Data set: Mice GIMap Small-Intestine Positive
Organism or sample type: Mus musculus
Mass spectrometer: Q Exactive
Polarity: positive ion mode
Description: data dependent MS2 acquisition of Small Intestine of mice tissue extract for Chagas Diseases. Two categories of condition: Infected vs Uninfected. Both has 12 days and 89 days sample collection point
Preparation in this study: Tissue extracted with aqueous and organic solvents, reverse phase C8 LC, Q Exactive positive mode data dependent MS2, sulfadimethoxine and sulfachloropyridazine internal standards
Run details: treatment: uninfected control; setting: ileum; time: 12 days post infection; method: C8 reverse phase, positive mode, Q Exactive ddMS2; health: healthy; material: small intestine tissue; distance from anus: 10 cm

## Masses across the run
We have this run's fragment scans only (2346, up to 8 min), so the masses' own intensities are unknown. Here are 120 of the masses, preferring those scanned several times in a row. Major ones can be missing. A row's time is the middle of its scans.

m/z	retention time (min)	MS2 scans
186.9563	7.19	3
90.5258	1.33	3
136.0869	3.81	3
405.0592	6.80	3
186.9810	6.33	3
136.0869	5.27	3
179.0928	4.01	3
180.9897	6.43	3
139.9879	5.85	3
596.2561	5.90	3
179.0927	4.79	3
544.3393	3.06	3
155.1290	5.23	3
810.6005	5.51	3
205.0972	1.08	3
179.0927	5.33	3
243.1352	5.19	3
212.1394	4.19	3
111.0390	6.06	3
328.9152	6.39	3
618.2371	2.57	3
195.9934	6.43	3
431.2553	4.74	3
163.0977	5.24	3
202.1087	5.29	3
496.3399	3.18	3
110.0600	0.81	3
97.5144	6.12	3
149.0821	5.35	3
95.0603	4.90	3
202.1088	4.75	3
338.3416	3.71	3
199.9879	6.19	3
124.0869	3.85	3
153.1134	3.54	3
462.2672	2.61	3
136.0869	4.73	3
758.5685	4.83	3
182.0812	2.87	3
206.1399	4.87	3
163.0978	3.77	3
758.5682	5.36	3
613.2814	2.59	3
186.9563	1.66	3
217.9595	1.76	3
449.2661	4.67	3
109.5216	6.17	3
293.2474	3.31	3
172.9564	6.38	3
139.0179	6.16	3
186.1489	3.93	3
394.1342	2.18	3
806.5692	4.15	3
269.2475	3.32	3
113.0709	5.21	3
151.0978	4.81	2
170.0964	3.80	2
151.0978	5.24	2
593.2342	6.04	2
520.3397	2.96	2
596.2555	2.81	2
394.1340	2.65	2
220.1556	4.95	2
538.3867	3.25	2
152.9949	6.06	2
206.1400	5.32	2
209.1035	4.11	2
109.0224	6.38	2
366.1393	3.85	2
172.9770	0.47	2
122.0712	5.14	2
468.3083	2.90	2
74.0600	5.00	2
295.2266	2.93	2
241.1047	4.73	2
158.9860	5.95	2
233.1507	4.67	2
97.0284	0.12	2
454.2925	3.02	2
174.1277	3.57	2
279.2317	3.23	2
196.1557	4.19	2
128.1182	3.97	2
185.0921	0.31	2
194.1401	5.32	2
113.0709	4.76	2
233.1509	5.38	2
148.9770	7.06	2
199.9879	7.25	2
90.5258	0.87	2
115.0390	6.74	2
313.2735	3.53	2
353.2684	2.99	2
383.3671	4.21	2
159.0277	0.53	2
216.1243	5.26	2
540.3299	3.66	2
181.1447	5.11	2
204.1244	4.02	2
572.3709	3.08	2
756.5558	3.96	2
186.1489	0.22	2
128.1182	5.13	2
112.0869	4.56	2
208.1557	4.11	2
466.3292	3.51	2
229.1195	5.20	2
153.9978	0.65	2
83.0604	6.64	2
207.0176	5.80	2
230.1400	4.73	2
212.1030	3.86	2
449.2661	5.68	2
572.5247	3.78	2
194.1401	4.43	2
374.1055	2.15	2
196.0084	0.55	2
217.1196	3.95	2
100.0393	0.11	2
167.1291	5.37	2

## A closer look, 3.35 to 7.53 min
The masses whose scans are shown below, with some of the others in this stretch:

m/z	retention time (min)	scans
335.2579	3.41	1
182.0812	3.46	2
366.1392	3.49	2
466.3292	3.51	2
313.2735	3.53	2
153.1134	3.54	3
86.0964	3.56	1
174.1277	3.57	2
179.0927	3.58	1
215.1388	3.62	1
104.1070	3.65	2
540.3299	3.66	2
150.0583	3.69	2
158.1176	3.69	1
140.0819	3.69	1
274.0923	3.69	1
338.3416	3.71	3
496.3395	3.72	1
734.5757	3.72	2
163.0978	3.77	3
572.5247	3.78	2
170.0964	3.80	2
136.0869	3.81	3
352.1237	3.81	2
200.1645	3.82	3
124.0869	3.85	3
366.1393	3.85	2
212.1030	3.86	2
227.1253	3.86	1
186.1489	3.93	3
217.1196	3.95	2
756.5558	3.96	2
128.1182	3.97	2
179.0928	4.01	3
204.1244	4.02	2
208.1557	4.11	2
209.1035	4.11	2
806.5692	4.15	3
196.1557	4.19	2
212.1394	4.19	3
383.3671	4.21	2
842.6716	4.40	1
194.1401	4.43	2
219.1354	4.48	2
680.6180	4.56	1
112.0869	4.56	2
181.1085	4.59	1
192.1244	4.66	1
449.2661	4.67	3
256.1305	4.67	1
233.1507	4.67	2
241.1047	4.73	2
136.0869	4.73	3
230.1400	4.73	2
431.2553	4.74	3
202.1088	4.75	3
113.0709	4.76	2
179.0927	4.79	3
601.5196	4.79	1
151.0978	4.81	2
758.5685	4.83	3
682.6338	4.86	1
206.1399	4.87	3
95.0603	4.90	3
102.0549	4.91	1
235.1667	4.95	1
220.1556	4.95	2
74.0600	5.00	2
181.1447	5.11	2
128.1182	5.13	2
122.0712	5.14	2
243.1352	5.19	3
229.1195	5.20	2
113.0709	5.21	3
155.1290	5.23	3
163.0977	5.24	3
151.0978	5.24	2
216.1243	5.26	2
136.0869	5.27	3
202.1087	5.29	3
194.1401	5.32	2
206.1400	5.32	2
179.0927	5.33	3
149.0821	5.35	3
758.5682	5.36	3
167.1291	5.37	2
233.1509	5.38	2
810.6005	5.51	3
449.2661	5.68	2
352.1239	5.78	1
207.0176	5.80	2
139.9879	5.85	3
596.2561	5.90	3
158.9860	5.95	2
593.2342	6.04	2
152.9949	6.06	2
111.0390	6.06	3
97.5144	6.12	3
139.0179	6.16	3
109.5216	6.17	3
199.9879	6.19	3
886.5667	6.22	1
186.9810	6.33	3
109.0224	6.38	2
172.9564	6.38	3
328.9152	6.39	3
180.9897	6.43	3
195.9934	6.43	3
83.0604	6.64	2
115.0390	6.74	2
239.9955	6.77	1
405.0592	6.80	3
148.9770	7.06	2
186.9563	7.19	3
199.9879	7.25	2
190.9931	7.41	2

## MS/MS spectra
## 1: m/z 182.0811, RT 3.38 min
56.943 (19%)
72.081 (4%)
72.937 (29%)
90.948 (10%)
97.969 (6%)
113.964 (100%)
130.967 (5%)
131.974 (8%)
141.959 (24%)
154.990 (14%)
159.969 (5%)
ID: Best ion formula, uncertain: C9H12NO3+. Much of the strong signal is not assigned to this ion.

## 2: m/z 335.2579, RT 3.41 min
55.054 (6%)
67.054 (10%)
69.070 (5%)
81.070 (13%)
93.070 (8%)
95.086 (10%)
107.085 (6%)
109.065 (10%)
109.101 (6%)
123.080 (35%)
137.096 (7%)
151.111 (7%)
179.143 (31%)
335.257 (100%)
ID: Ion formula C21H35O3+; adduct and structure open. Confidence 1.00.
Assigned peaks:
55.054 C4H7+
67.054 C5H7+
69.070 C5H9+
81.070 C6H9+
93.070 C7H9+
95.086 C7H11+
107.085 C8H11+
109.065 C7H9O+
109.101 C8H13+
123.080 C8H11O+
137.096 C9H13O+
151.111 C10H15O+
179.143 C12H19O+
335.257 C21H35O3+ (precursor)

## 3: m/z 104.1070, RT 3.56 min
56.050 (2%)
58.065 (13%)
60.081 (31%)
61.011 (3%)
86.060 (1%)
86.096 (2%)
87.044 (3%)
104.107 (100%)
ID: Ion formula C5H14NO+; adduct and structure open. Possibly formed in the source. Confidence 1.00.
Assigned peaks:
56.050 C3H6N+
58.065 C3H8N+ loss of C2H6O
60.081 C3H10N+ loss of C2H4O
86.096 C5H12N+ loss of H2O
104.107 C5H14NO+ (precursor)

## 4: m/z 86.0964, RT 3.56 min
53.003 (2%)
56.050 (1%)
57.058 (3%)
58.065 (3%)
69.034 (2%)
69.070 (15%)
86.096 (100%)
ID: Ion formula C5H12N+; adduct and structure open. Confidence 1.00.
Assigned peaks:
56.050 C3H6N+ loss of C2H6
58.065 C3H8N+ loss of C2H4
69.070 C5H9+ loss of NH3
86.096 C5H12N+ (precursor)

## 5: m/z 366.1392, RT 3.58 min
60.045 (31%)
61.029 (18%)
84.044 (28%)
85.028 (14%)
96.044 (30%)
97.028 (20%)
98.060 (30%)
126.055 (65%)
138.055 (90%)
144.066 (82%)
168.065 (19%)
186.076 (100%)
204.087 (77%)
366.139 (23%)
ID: Ion formula C14H24NO10+; adduct and structure open. Confidence 1.00.
Assigned peaks:
60.045 C2H6NO+
61.029 C2H5O2+
84.044 C4H6NO+
85.028 C4H5O2+
96.044 C5H6NO+
97.028 C5H5O2+
98.060 C5H8NO+
126.055 C6H8NO2+
138.055 C7H8NO2+
144.066 C6H10NO3+
168.065 C8H10NO3+
186.076 C8H12NO4+
204.087 C8H14NO5+
366.139 C14H24NO10+ (precursor)

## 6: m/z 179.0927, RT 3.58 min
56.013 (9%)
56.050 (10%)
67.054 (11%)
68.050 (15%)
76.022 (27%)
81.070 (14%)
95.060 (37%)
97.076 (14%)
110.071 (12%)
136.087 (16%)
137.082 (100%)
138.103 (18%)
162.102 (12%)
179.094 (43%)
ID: Ion formula C8H11N4O+; adduct and structure open. Confidence 0.95.
Structure candidates for C8H10N4O [M+H]+, most likely first:
5-methyl-3-[(5-methylpyrazol-1-yl)methyl]-1,2,4-oxadiazole, Cc1nc(Cn2nccc2C)no1: 21%
5-methyl-3-[(4-methylpyrazol-1-yl)methyl]-1,2,4-oxadiazole, Cc1cnn(Cc2noc(C)n2)c1: 7%
5-methyl-3-[(3-methylpyrazol-1-yl)methyl]-1,2,4-oxadiazole, Cc1ccn(Cc2noc(C)n2)n1: 5%
not listed: 67%
Assigned peaks:
56.013 C2H2NO+
56.050 C3H6N+
67.054 C5H7+
68.050 C4H6N+
81.070 C6H9+ loss of C2H2N4O
95.060 C5H7N2+ loss of C3H4N2O
97.076 C5H9N2+ loss of C3H2N2O
110.071 C5H8N3+ loss of C3H3NO
136.087 C7H10N3+ loss of HNCO
137.082 C6H9N4+ loss of C2H2O
179.094 C8H11N4O+ (precursor)

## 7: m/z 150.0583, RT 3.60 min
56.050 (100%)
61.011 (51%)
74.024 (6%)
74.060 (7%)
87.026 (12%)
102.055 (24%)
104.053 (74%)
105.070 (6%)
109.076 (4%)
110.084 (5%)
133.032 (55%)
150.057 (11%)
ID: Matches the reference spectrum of Methionine. Formula C5H11NO2S, ion [M+H]+, structure CSCCC(N)C(=O)O.
Assigned peaks:
56.050 C3H6N+ loss of C2H6O2S
61.011 C2H5S+ loss of C3H7NO2
74.024 C2H4NO2+ loss of C3H8S
74.060 C3H8NO+ loss of C2H4OS
87.026 C4H7S+ loss of CH5NO2
102.055 C4H8NO2+ loss of CH4S
104.053 C4H10NS+ loss of CH2O2
133.032 C5H9O2S+ loss of NH3
150.057 C5H12NO2S+ (precursor)

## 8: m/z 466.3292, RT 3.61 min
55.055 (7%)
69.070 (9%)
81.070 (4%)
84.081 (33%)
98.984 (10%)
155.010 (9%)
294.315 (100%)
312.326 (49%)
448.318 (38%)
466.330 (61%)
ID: Likely formula C23H48NO6P ([M+H]+, ion C23H49NO6P+). Confidence 0.97. Likely class: Glycerophospholipids.
Assigned peaks:
55.055 C4H7+
69.070 C5H9+
81.070 C6H9+
84.081 C5H10N+
98.984 H4O4P+
155.010 C3H8O5P+
294.315 C20H40N+
312.326 C20H42NO+
448.318 C23H47NO5P+ loss of H2O
466.330 C23H49NO6P+ (precursor)

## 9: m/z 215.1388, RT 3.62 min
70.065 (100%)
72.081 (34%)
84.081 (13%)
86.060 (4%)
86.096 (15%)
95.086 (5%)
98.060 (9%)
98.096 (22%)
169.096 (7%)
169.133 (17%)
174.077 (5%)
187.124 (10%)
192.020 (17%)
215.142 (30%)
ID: Likely formula C10H18N2O3 ([M+H]+, ion C10H19N2O3+). Confidence 0.91. Likely class: Carboxylic acids and derivatives.
Structure candidates for C10H18N2O3 [M+H]+, most likely first:
H-Pro-Val-OH, CC(C)C(NC(=O)C1CCCN1)C(=O)O: 22%
not listed: 78%
Assigned peaks:
70.065 C4H8N+
72.081 C4H10N+
84.081 C5H10N+
86.060 C4H8NO+
86.096 C5H12N+
95.086 C7H11+
98.060 C5H8NO+
98.096 C6H12N+
169.133 C9H17N2O+ loss of CH2O2

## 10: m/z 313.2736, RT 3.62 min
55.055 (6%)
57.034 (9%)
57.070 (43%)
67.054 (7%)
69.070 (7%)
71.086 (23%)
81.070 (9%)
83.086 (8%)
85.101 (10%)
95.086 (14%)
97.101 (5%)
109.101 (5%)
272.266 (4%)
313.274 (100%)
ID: Ion formula C19H37O3+; adduct and structure open. Confidence 1.00.
Assigned peaks:
55.055 C4H7+
57.034 C3H5O+
57.070 C4H9+
67.054 C5H7+
69.070 C5H9+
71.086 C5H11+
81.070 C6H9+
83.086 C6H11+
85.101 C6H13+
95.086 C7H11+
97.101 C7H13+
109.101 C8H13+
313.274 C19H37O3+ (precursor)

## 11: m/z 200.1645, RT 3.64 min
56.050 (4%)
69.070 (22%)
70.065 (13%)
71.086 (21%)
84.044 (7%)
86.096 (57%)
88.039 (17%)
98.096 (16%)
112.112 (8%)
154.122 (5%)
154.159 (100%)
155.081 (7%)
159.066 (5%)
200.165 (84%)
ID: Ion formula C11H22NO2+; adduct and structure open. Confidence 0.99.
Assigned peaks:
56.050 C3H6N+
69.070 C5H9+
70.065 C4H8N+
71.086 C5H11+
84.044 C4H6NO+
86.096 C5H12N+
88.039 C3H6NO2+
98.096 C6H12N+
112.112 C7H14N+ loss of C4H8O2
154.122 C9H16NO+ loss of C2H6O
154.159 C10H20N+ loss of CH2O2
200.165 C11H22NO2+ (precursor)

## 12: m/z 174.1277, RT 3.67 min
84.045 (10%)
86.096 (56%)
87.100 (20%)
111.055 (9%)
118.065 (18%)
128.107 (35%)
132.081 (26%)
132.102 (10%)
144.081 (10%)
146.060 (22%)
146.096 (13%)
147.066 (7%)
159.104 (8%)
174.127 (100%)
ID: Ion formula C12H16N+; adduct and structure open. Confidence 0.93.
Assigned peaks:
86.096 C5H12N+ loss of C7H4
118.065 C8H8N+ loss of C4H8
132.081 C9H10N+ loss of C3H6
144.081 C10H10N+ loss of C2H6
146.096 C10H12N+ loss of C2H4
159.104 C11H13N+•
174.127 C12H16N+ (precursor)

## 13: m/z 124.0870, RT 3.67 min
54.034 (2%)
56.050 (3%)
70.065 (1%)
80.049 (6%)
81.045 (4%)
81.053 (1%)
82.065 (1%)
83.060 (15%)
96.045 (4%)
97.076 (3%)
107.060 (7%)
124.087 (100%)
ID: Ion formula C6H10N3+; adduct and structure open. Confidence 1.00.
Assigned peaks:
54.034 C3H4N+ loss of C3H6N2
56.050 C3H6N+ loss of C3H4N2
70.065 C4H8N+ loss of C2H2N2
80.049 C5H6N+ loss of CH4N2
81.045 C4H5N2+ loss of C2H5N
82.065 C5H8N+ loss of CH2N2
83.060 C4H7N2+ loss of C2H3N
97.076 C5H9N2+ loss of HCN
107.060 C6H7N2+ loss of NH3
124.087 C6H10N3+ (precursor)

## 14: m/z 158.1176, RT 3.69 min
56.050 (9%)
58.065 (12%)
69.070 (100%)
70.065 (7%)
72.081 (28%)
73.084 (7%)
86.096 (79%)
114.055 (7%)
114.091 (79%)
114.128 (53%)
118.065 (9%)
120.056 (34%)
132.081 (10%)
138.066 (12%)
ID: Ion formula C8H16NO2+; adduct and structure open. Confidence 0.98.
Assigned peaks:
56.050 C3H6N+
58.065 C3H8N+
69.070 C5H9+ loss of C3H7NO2
70.065 C4H8N+ loss of C4H8O2
72.081 C4H10N+ loss of C4H6O2
86.096 C5H12N+ loss of C3H4O2
114.055 C5H8NO2+ loss of C3H8
114.091 C6H12NO+ loss of C2H4O
114.128 C7H16N+ loss of CO2

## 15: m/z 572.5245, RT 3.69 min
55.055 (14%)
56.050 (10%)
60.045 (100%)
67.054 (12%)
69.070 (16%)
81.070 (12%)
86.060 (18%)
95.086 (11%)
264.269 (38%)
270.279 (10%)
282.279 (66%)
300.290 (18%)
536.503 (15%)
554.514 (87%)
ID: Ion formula C34H70NO5+; adduct and structure open. Confidence 1.00. Likely class: Sphingolipids.
Assigned peaks:
55.055 C4H7+
56.050 C3H6N+
60.045 C2H6NO+
67.054 C5H7+
69.070 C5H9+
81.070 C6H9+
86.060 C4H8NO+
95.086 C7H11+
264.269 C18H34N+
270.279 C17H36NO+
282.279 C18H36NO+
300.290 C18H38NO2+
536.503 C34H66NO3+ loss of 2 H2O
554.514 C34H68NO4+ loss of H2O

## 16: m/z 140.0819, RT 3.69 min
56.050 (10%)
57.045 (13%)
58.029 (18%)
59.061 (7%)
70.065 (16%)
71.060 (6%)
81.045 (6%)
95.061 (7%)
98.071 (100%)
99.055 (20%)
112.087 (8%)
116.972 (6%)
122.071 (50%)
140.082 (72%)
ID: Ion formula C6H10N3O+; adduct and structure open. Confidence 0.99.
Assigned peaks:
56.050 C3H6N+ loss of C3H4N2O
57.045 C2H5N2+ loss of C4H5NO
58.029 C2H4NO+ loss of C4H6N2
59.061 C2H7N2+ loss of C4H3NO
70.065 C4H8N+ loss of C2H2N2O
71.060 C3H7N2+ loss of C3H3NO
81.045 C4H5N2+ loss of C2H5NO
95.061 C5H7N2+ loss of CH3NO
98.071 C4H8N3+ loss of C2H2O
99.055 C4H7N2O+ loss of C2H3N
112.087 C5H10N3+ loss of CO
122.071 C6H8N3+ loss of H2O
140.082 C6H10N3O+ (precursor)

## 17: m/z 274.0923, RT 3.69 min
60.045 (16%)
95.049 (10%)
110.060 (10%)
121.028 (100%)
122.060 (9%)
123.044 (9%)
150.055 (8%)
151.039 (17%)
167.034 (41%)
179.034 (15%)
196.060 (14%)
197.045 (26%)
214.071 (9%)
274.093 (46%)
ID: Ion formula C11H16NO7+; adduct and structure open. Confidence 1.00.
Assigned peaks:
60.045 C2H6NO+
95.049 C6H7O+
110.060 C6H8NO+
121.028 C7H5O2+
122.060 C7H8NO+
123.044 C7H7O2+
150.055 C8H8NO2+
151.039 C8H7O3+
167.034 C8H7O4+
179.034 C9H7O4+
196.060 C9H10NO4+ loss of C2H6O3
197.045 C9H9O5+ loss of C2H7NO2
214.071 C9H12NO5+ loss of C2H4O2
274.093 C11H16NO7+ (precursor)

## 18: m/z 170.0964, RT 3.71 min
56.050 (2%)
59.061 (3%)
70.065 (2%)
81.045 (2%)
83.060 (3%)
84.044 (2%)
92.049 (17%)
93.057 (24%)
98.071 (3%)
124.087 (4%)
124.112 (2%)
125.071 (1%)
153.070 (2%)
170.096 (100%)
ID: Ion formula C12H12N+; adduct and structure open. Confidence 1.00.
Assigned peaks:
56.050 C3H6N+
70.065 C4H8N+
92.049 C6H6N+ loss of C6H6
93.057 C6H7N+•
153.070 C12H9+ loss of NH3
170.096 C12H12N+ (precursor)

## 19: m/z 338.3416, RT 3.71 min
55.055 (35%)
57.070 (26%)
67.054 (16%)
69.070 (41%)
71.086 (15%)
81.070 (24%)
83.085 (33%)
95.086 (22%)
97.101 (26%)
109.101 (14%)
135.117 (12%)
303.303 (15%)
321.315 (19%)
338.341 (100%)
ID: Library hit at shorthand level: FA 22:1 amide | C22H43NO | [M+H]+.
Assigned peaks:
55.055 C4H7+
57.070 C4H9+
67.054 C5H7+
69.070 C5H9+
71.086 C5H11+
81.070 C6H9+
83.085 C6H11+
95.086 C7H11+
97.101 C7H13+
109.101 C8H13+
135.117 C10H15+
321.315 C22H41O+ loss of NH3
338.341 C22H44NO+ (precursor)

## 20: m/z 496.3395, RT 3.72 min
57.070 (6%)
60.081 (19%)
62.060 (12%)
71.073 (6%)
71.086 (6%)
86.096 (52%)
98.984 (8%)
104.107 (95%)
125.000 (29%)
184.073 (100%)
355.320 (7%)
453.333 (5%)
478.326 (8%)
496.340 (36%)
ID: Ion formula C24H51NO7P+; adduct and structure open. Confidence 1.00.
Assigned peaks:
57.070 C4H9+
60.081 C3H10N+
62.060 C2H8NO+
71.086 C5H11+
86.096 C5H12N+
98.984 H4O4P+
104.107 C5H14NO+
125.000 C2H6O4P+
184.073 C5H15NO4P+
355.320 C22H43O3+
453.333 C23H50O6P+ loss of HNCO
496.340 C24H51NO7P+ (precursor)

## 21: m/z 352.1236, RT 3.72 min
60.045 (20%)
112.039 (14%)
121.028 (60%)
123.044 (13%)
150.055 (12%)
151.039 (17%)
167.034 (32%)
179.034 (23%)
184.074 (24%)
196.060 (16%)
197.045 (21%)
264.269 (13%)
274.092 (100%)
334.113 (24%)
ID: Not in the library, but it fragments like Aceneuramic acid (CC(=O)NC(C(O)CC(=O)C(=O)O)C(O)C(O)C(O)CO) offset by +42.0106 = +C2H2O. So [M+H]+ of C13H21NO10. Likely change: an acetyl group added. Treat the relationship as a lead only.
Assigned peaks:
60.045 C2H6NO+
112.039 C5H6NO2+
121.028 C7H5O2+
123.044 C7H7O2+
150.055 C8H8NO2+
151.039 C8H7O3+
167.034 C8H7O4+
179.034 C9H7O4+
274.092 C11H16NO7+ loss of C2H6O3
334.113 C13H20NO9+ loss of H2O

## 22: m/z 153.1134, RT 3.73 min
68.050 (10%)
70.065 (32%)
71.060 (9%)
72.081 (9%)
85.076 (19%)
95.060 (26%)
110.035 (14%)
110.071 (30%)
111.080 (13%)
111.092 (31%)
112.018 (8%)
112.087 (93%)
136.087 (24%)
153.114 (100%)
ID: Ion formula C7H13N4+; adduct and structure open. Confidence 0.99.
Assigned peaks:
68.050 C4H6N+ loss of C3H7N3
70.065 C4H8N+ loss of C3H5N3
71.060 C3H7N2+ loss of C4H6N2
72.081 C4H10N+ loss of C3H3N3
85.076 C4H9N2+ loss of C3H4N2
95.060 C5H7N2+ loss of C2H6N2
110.071 C5H8N3+ loss of C2H5N
111.092 C6H11N2+ loss of CH2N2
112.087 C5H10N3+ loss of C2H3N
136.087 C7H10N3+ loss of NH3
153.114 C7H13N4+ (precursor)

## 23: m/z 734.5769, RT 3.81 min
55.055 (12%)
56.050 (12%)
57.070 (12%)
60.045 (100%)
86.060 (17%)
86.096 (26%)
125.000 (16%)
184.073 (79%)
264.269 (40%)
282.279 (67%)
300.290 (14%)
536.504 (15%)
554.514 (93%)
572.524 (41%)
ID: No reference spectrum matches. Formula: undetermined. Mass differences fit C6H10O5 to 572.524, C6H12O6 to 554.514. Small ions: 86.096 C5H12N+, 86.060 C4H8NO+, 60.045 C2H6NO+, 57.070 C4H9+, 56.050 C3H6N+, 55.055 C4H7+.

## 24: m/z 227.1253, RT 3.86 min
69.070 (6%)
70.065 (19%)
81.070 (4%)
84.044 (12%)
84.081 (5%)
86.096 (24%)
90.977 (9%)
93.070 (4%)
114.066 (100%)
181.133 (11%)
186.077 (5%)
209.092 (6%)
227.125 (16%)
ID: Possibly a dimer of the ion at 114.066. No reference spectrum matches. Candidate ion formulas, none certain: C8H15N6O2+ 0.12. Small ions: 114.066 C4H8N3O+, 86.096 C5H12N+, 70.065 C4H8N+, 69.070 C5H9+. Often a marker: 86.096 (leucine or isoleucine immonium), 70.065 (proline immonium); isomers are possible.

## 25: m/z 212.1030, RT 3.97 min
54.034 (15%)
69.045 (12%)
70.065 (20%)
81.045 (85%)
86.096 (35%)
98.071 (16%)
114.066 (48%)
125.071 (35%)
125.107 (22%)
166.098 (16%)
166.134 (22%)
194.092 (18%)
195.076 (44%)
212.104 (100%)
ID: Ion formula C9H14N3O3+; adduct and structure open. Confidence 0.98.
Assigned peaks:
54.034 C3H4N+
69.045 C3H5N2+
70.065 C4H8N+
81.045 C4H5N2+
86.096 C5H12N+
98.071 C4H8N3+
114.066 C4H8N3O+ loss of C5H6O2
125.071 C6H9N2O+ loss of C3H5NO2
125.107 C7H13N2+ loss of C2HNO3
166.098 C8H12N3O+ loss of CH2O2
194.092 C9H12N3O2+ loss of H2O
195.076 C9H11N2O3+ loss of NH3
212.104 C9H14N3O3+ (precursor)

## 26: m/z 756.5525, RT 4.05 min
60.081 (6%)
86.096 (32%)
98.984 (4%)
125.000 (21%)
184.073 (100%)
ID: Level 3: PC 34:3 | C42H78NO8P | [M+H]+. Sum composition; the individual chains are not resolved.
Assigned peaks:
60.081 C3H10N+
86.096 C5H12N+
98.984 H4O4P+
125.000 C2H6O4P+
184.073 C5H15NO4P+

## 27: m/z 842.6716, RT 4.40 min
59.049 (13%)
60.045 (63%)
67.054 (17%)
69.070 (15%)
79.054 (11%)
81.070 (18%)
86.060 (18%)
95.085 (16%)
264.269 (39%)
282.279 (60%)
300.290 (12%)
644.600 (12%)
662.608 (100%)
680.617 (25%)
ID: Likely formula C48H91NO10 ([M+H]+, ion C48H92NO10+). Confidence 0.92.
Assigned peaks:
59.049 C3H7O+
60.045 C2H6NO+
67.054 C5H7+
69.070 C5H9+
79.054 C6H7+
81.070 C6H9+
86.060 C4H8NO+
95.085 C7H11+
264.269 C18H34N+
282.279 C18H36NO+
300.290 C18H38NO2+
662.608 C42H80NO4+
680.617 C42H82NO5+

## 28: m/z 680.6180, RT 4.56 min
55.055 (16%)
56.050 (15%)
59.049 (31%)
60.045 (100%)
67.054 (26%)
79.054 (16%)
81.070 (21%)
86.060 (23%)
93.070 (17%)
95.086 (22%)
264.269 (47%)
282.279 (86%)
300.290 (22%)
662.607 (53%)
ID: Likely the lipid Cer 42:2;O4 (C42H81NO5, [M+H]+). Confidence 0.78.
Assigned peaks:
55.055 C4H7+
56.050 C3H6N+
59.049 C3H7O+
60.045 C2H6NO+
67.054 C5H7+
79.054 C6H7+
81.070 C6H9+
86.060 C4H8NO+
93.070 C7H9+
95.086 C7H11+
264.269 C18H34N+
282.279 C18H36NO+
300.290 C18H38NO2+
662.607 C42H80NO4+ loss of H2O

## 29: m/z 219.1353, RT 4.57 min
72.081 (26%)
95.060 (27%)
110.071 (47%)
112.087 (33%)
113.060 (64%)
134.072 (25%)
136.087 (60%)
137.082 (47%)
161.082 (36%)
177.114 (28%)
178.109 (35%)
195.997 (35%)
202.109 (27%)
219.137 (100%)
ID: Possibly a dimer of the ion at 110.071. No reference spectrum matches. Formula: undetermined. Mass differences fit NH3 to 202.109. Small ions: 161.082 C8H9N4+, 137.082 C6H9N4+, 136.087 C7H10N3+, 134.072 C7H8N3+, 113.060 C6H9O2+, 112.087 C5H10N3+, 110.071 C5H8N3+, 72.081 C4H10N+. Often a marker: 110.071 (histidine immonium); isomers are possible.

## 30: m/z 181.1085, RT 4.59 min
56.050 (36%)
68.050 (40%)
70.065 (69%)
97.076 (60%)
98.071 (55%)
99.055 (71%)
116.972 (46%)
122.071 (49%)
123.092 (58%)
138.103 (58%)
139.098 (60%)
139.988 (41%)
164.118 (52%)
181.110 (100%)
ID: Likely formula C8H12N4O ([M+H]+, ion C8H13N4O+). This scan alone may not settle the call. Confidence 0.77.
Assigned peaks:
56.050 C3H6N+
68.050 C4H6N+
70.065 C4H8N+
97.076 C5H9N2+ loss of C3H4N2O
98.071 C4H8N3+ loss of C4H5NO
99.055 C4H7N2O+ loss of C4H6N2
122.071 C6H8N3+ loss of C2H5NO
123.092 C7H11N2+ loss of CH2N2O
138.103 C7H12N3+ loss of HNCO
139.098 C6H11N4+ loss of C2H2O
181.110 C8H13N4O+ (precursor)

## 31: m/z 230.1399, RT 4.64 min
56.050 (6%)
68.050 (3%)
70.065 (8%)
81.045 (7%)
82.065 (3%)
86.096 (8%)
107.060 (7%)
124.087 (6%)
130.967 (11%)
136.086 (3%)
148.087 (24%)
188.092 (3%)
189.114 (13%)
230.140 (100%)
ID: Best ion formula, uncertain: C12H16N5+. Confidence 0.75.
Assigned peaks:
56.050 C3H6N+
68.050 C4H6N+
70.065 C4H8N+
81.045 C4H5N2+
82.065 C5H8N+
86.096 C5H12N+
107.060 C6H7N2+
124.087 C6H10N3+
136.086 C7H10N3+ loss of C5H6N2
148.087 C8H10N3+ loss of C4H6N2
188.092 C9H10N5+ loss of C3H6
189.114 C10H13N4+ loss of C2H3N
230.140 C12H16N5+ (precursor)

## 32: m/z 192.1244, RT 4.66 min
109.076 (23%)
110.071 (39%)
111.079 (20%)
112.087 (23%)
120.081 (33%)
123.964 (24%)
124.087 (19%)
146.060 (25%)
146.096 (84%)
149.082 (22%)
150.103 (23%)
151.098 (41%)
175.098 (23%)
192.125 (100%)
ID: Best ion formula, uncertain: C9H14N5+. Confidence 0.78.
Assigned peaks:
109.076 C6H9N2+ loss of C3H5N3
110.071 C5H8N3+ loss of C4H6N2
112.087 C5H10N3+ loss of C4H4N2
124.087 C6H10N3+ loss of C3H4N2
149.082 C7H9N4+ loss of C2H5N
150.103 C8H12N3+ loss of CH2N2
151.098 C7H11N4+ loss of C2H3N
175.098 C9H11N4+ loss of NH3
192.125 C9H14N5+ (precursor)

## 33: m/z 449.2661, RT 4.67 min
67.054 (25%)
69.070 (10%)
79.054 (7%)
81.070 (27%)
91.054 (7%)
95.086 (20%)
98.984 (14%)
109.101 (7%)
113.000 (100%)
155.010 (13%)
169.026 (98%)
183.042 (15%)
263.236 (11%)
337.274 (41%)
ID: Tentatively CCCCCC=CCC=CCCCCCCCC(=O)OCC(O)COP(=O)(O)OC or a related isomer (C22H41O7P, [M+H]+). Confidence 0.53.
Assigned peaks:
67.054 C5H7+
69.070 C5H9+
79.054 C6H7+
81.070 C6H9+
91.054 C7H7+
95.086 C7H11+
98.984 H4O4P+
109.101 C8H13+
113.000 CH6O4P+
155.010 C3H8O5P+
169.026 C4H10O5P+
183.042 C5H12O5P+
263.236 C18H31O+
337.274 C21H37O3+

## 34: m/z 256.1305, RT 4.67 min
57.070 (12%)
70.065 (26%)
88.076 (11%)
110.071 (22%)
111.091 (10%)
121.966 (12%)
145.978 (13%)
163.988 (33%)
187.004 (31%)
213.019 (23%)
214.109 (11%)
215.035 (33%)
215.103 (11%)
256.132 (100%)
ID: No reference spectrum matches. Formula: undetermined. Small ions: 111.091 C6H11N2+, 110.071 C5H8N3+, 88.076 C4H10NO+, 70.065 C4H8N+, 57.070 C4H9+. Often a marker: 110.071 (histidine immonium), 70.065 (proline immonium); isomers are possible.

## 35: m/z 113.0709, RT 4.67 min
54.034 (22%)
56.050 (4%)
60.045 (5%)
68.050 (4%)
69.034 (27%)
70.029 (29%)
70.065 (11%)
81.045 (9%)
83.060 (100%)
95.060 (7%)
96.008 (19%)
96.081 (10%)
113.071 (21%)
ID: Likely formula C5H8N2O ([M+H]+, ion C5H9N2O+). Confidence 0.73.
Structure candidates for C5H8N2O [M+H]+, most likely first:
2H-pyrimidin-1-ylmethanol, OCN1C=CC=NC1: 13%
not listed: 87%
Assigned peaks:
54.034 C3H4N+ loss of C2H5NO
56.050 C3H6N+ loss of C2H3NO
60.045 C2H6NO+ loss of C3H3N
68.050 C4H6N+ loss of CH3NO
69.034 C4H5O+ loss of CH4N2
70.029 C3H4NO+ loss of C2H5N
70.065 C4H8N+ loss of HNCO
81.045 C4H5N2+ loss of CH4O
83.060 C4H7N2+ loss of CH2O
95.060 C5H7N2+ loss of H2O
113.071 C5H9N2O+ (precursor)

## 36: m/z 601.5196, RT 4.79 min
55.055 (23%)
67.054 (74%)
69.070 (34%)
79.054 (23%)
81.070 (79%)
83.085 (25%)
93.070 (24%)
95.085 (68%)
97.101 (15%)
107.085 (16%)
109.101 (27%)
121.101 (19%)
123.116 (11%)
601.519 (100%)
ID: Ion formula C39H69O4+; adduct and structure open. Confidence 0.99.
Assigned peaks:
55.055 C4H7+
67.054 C5H7+
69.070 C5H9+
79.054 C6H7+
81.070 C6H9+
83.085 C6H11+
93.070 C7H9+
95.085 C7H11+
97.101 C7H13+
107.085 C8H11+
109.101 C8H13+
121.101 C9H13+
123.116 C9H15+
601.519 C39H69O4+ (precursor)

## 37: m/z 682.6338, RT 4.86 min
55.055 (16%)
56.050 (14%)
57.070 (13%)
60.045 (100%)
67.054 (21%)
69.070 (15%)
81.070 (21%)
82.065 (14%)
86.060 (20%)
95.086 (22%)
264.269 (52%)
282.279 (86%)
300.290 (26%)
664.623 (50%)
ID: Ion formula C42H84NO5+; adduct and structure open. Confidence 0.98. Likely class: Sphingolipids.
Assigned peaks:
55.055 C4H7+
56.050 C3H6N+
57.070 C4H9+
60.045 C2H6NO+
67.054 C5H7+
69.070 C5H9+
81.070 C6H9+
82.065 C5H8N+
86.060 C4H8NO+
95.086 C7H11+
264.269 C18H34N+
282.279 C18H36NO+
300.290 C18H38NO2+
664.623 C42H82NO4+ loss of H2O

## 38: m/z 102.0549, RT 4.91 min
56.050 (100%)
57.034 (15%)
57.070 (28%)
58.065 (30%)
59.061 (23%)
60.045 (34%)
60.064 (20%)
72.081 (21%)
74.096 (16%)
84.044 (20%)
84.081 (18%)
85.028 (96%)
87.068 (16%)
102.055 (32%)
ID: Likely formula C4H7NO2 ([M+H]+, ion C4H8NO2+). Confidence 0.76.
Assigned peaks:
56.050 C3H6N+ loss of CH2O2
57.034 C3H5O+ loss of CH3NO
58.065 C3H8N+ loss of CO2
60.045 C2H6NO+ loss of C2H2O
84.044 C4H6NO+ loss of H2O
85.028 C4H5O2+ loss of NH3
102.055 C4H8NO2+ (precursor)

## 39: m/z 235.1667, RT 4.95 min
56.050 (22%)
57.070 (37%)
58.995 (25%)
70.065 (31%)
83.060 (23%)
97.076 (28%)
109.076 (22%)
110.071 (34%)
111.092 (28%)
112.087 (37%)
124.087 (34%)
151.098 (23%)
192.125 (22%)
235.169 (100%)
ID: Best ion formula, uncertain: C11H19N6+. Another ion of the same compound would help confirm this. Confidence 0.79.
Assigned peaks:
56.050 C3H6N+
57.070 C4H9+
70.065 C4H8N+
83.060 C4H7N2+
97.076 C5H9N2+
109.076 C6H9N2+
110.071 C5H8N3+
111.092 C6H11N2+
112.087 C5H10N3+
124.087 C6H10N3+
151.098 C7H11N4+ loss of C4H8N2
192.125 C9H14N5+ loss of C2H5N
235.169 C11H19N6+ (precursor)

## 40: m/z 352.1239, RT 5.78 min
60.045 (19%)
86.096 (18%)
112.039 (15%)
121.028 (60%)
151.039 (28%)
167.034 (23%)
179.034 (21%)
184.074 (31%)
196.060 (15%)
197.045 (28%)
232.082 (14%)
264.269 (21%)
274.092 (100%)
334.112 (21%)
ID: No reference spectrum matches. Formula: undetermined. Small ions: 112.039 C5H6NO2+, 86.096 C5H12N+, 60.045 C2H6NO+.

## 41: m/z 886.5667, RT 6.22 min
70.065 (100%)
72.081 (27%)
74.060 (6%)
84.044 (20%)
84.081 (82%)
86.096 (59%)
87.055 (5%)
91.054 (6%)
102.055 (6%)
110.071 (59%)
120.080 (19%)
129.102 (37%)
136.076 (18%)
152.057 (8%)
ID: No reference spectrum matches. Formula: undetermined. Small ions: 136.076 C8H10NO+, 129.102 C6H13N2O+, 120.080 C8H10N+, 110.071 C5H8N3+, 102.055 C4H8NO2+, 91.054 C7H7+, 87.055 C3H7N2O+, 86.096 C5H12N+, 84.081 C5H10N+, 84.044 C4H6NO+, 74.060 C3H8NO+, 72.081 C4H10N+, 70.065 C4H8N+. Often a marker: 136.076 (tyrosine immonium), 120.080 (phenylalanine immonium), 110.071 (histidine immonium); isomers are possible.

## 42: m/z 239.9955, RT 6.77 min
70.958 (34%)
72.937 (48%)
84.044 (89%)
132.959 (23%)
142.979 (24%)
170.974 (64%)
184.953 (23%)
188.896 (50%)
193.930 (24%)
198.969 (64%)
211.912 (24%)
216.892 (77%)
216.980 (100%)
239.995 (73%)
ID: Likely inorganic or metal-containing ion. Confidence 0.80.

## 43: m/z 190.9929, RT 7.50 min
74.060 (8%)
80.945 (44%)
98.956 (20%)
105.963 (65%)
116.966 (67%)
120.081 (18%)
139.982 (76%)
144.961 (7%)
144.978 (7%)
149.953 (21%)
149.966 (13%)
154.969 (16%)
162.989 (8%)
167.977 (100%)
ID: Likely inorganic or metal-containing ion. Confidence 0.80.

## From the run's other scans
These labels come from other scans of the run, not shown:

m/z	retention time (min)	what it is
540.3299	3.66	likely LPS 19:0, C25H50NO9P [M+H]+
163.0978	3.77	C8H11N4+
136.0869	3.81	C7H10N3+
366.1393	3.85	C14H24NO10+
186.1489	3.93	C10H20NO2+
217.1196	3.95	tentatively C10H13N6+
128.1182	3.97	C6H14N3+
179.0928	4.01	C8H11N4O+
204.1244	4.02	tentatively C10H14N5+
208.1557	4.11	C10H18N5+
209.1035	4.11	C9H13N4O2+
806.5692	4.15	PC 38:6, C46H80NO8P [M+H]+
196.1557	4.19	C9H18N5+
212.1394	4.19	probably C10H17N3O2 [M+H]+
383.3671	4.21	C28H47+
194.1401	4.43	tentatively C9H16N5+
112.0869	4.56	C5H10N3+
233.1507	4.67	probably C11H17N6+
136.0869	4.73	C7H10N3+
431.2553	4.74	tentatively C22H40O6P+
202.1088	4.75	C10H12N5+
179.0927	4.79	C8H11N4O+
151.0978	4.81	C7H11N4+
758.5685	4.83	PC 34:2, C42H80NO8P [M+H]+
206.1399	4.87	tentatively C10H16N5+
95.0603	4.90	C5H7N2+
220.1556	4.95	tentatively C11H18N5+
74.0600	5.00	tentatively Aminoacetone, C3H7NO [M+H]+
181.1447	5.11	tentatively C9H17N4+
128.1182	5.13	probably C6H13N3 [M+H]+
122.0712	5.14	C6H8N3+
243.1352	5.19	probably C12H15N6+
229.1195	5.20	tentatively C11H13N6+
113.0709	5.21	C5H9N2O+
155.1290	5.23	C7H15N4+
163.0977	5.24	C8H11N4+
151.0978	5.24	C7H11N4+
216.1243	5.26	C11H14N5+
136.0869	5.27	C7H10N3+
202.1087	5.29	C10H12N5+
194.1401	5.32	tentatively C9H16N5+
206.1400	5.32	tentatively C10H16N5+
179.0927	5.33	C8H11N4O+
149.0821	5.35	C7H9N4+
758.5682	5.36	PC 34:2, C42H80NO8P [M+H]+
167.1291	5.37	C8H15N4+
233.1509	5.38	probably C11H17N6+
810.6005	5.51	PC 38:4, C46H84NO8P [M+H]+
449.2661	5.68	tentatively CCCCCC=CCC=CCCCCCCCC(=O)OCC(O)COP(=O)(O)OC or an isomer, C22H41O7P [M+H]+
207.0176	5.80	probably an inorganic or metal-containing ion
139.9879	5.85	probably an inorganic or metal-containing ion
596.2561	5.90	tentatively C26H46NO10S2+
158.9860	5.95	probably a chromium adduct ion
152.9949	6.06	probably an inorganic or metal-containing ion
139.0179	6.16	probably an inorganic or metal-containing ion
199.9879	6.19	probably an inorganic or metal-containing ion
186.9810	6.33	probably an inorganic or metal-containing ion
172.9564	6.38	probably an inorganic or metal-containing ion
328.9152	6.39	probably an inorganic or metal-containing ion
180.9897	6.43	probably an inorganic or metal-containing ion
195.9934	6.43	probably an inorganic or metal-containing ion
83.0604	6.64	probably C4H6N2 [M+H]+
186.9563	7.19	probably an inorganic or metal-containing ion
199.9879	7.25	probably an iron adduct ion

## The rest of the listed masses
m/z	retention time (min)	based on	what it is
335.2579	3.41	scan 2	C21H35O3+
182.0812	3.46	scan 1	tentatively C9H12NO3+ (the spectrum may be mixed)
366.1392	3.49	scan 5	C14H24NO10+
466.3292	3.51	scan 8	probably C23H48NO6P [M+H]+
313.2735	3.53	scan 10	C19H37O3+
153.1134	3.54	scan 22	C7H13N4+
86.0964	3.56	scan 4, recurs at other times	C5H12N+ (perhaps background, or a peak's tail)
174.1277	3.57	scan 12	C12H16N+
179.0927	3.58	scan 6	C8H11N4O+
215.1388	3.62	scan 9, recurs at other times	probably C10H18N2O3 [M+H]+ (perhaps background, or a peak's tail)
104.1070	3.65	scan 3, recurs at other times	C5H14NO+ (perhaps background, or a peak's tail)
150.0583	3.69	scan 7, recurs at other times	putatively Methionine, C5H11NO2S [M+H]+ (perhaps background, or a peak's tail)
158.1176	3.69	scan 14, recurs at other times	C8H16NO2+ (perhaps background, or a peak's tail)
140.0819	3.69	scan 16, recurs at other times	C6H10N3O+ (perhaps background, or a peak's tail)
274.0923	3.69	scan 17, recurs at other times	C11H16NO7+ (perhaps background, or a peak's tail)
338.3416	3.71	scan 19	putatively FA 22:1 amide, C22H43NO [M+H]+, usually a lab contaminant
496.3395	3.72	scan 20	C24H51NO7P+
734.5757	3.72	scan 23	not assigned
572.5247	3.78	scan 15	C34H70NO5+
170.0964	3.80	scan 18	C12H12N+
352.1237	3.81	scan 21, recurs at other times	probably C13H21NO10 [M+H]+ (perhaps background, or a peak's tail)
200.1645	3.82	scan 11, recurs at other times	C11H22NO2+ (perhaps background, or a peak's tail)
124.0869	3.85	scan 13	C6H10N3+
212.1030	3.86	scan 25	C9H14N3O3+
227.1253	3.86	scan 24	not assigned
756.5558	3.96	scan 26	PC 34:3, C42H78NO8P [M+H]+
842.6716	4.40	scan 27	probably C48H91NO10 [M+H]+
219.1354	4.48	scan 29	not assigned
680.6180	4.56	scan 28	likely Cer 42:2;O4, C42H81NO5 [M+H]+
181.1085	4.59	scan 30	probably C8H12N4O [M+H]+
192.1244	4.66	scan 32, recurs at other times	tentatively C9H14N5+ (perhaps background, or a peak's tail)
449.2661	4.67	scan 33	tentatively CCCCCC=CCC=CCCCCCCCC(=O)OCC(O)COP(=O)(O)OC or an isomer, C22H41O7P [M+H]+
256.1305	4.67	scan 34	not assigned
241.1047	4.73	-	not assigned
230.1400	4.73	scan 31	tentatively C12H16N5+
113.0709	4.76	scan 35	probably C5H8N2O [M+H]+
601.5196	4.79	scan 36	C39H69O4+
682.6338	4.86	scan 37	C42H84NO5+
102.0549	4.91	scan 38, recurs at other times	probably C4H7NO2 [M+H]+ (perhaps background, or a peak's tail)
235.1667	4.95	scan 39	tentatively C11H19N6+
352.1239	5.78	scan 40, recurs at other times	not assigned (perhaps background, or a peak's tail)
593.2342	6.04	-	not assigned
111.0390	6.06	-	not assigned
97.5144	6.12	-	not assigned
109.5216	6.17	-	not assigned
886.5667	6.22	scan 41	not assigned
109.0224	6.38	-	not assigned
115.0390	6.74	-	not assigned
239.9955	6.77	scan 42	probably an inorganic or metal-containing ion
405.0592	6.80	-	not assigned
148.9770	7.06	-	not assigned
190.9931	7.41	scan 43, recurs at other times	probably an inorganic or metal-containing ion (perhaps background, or a peak's tail)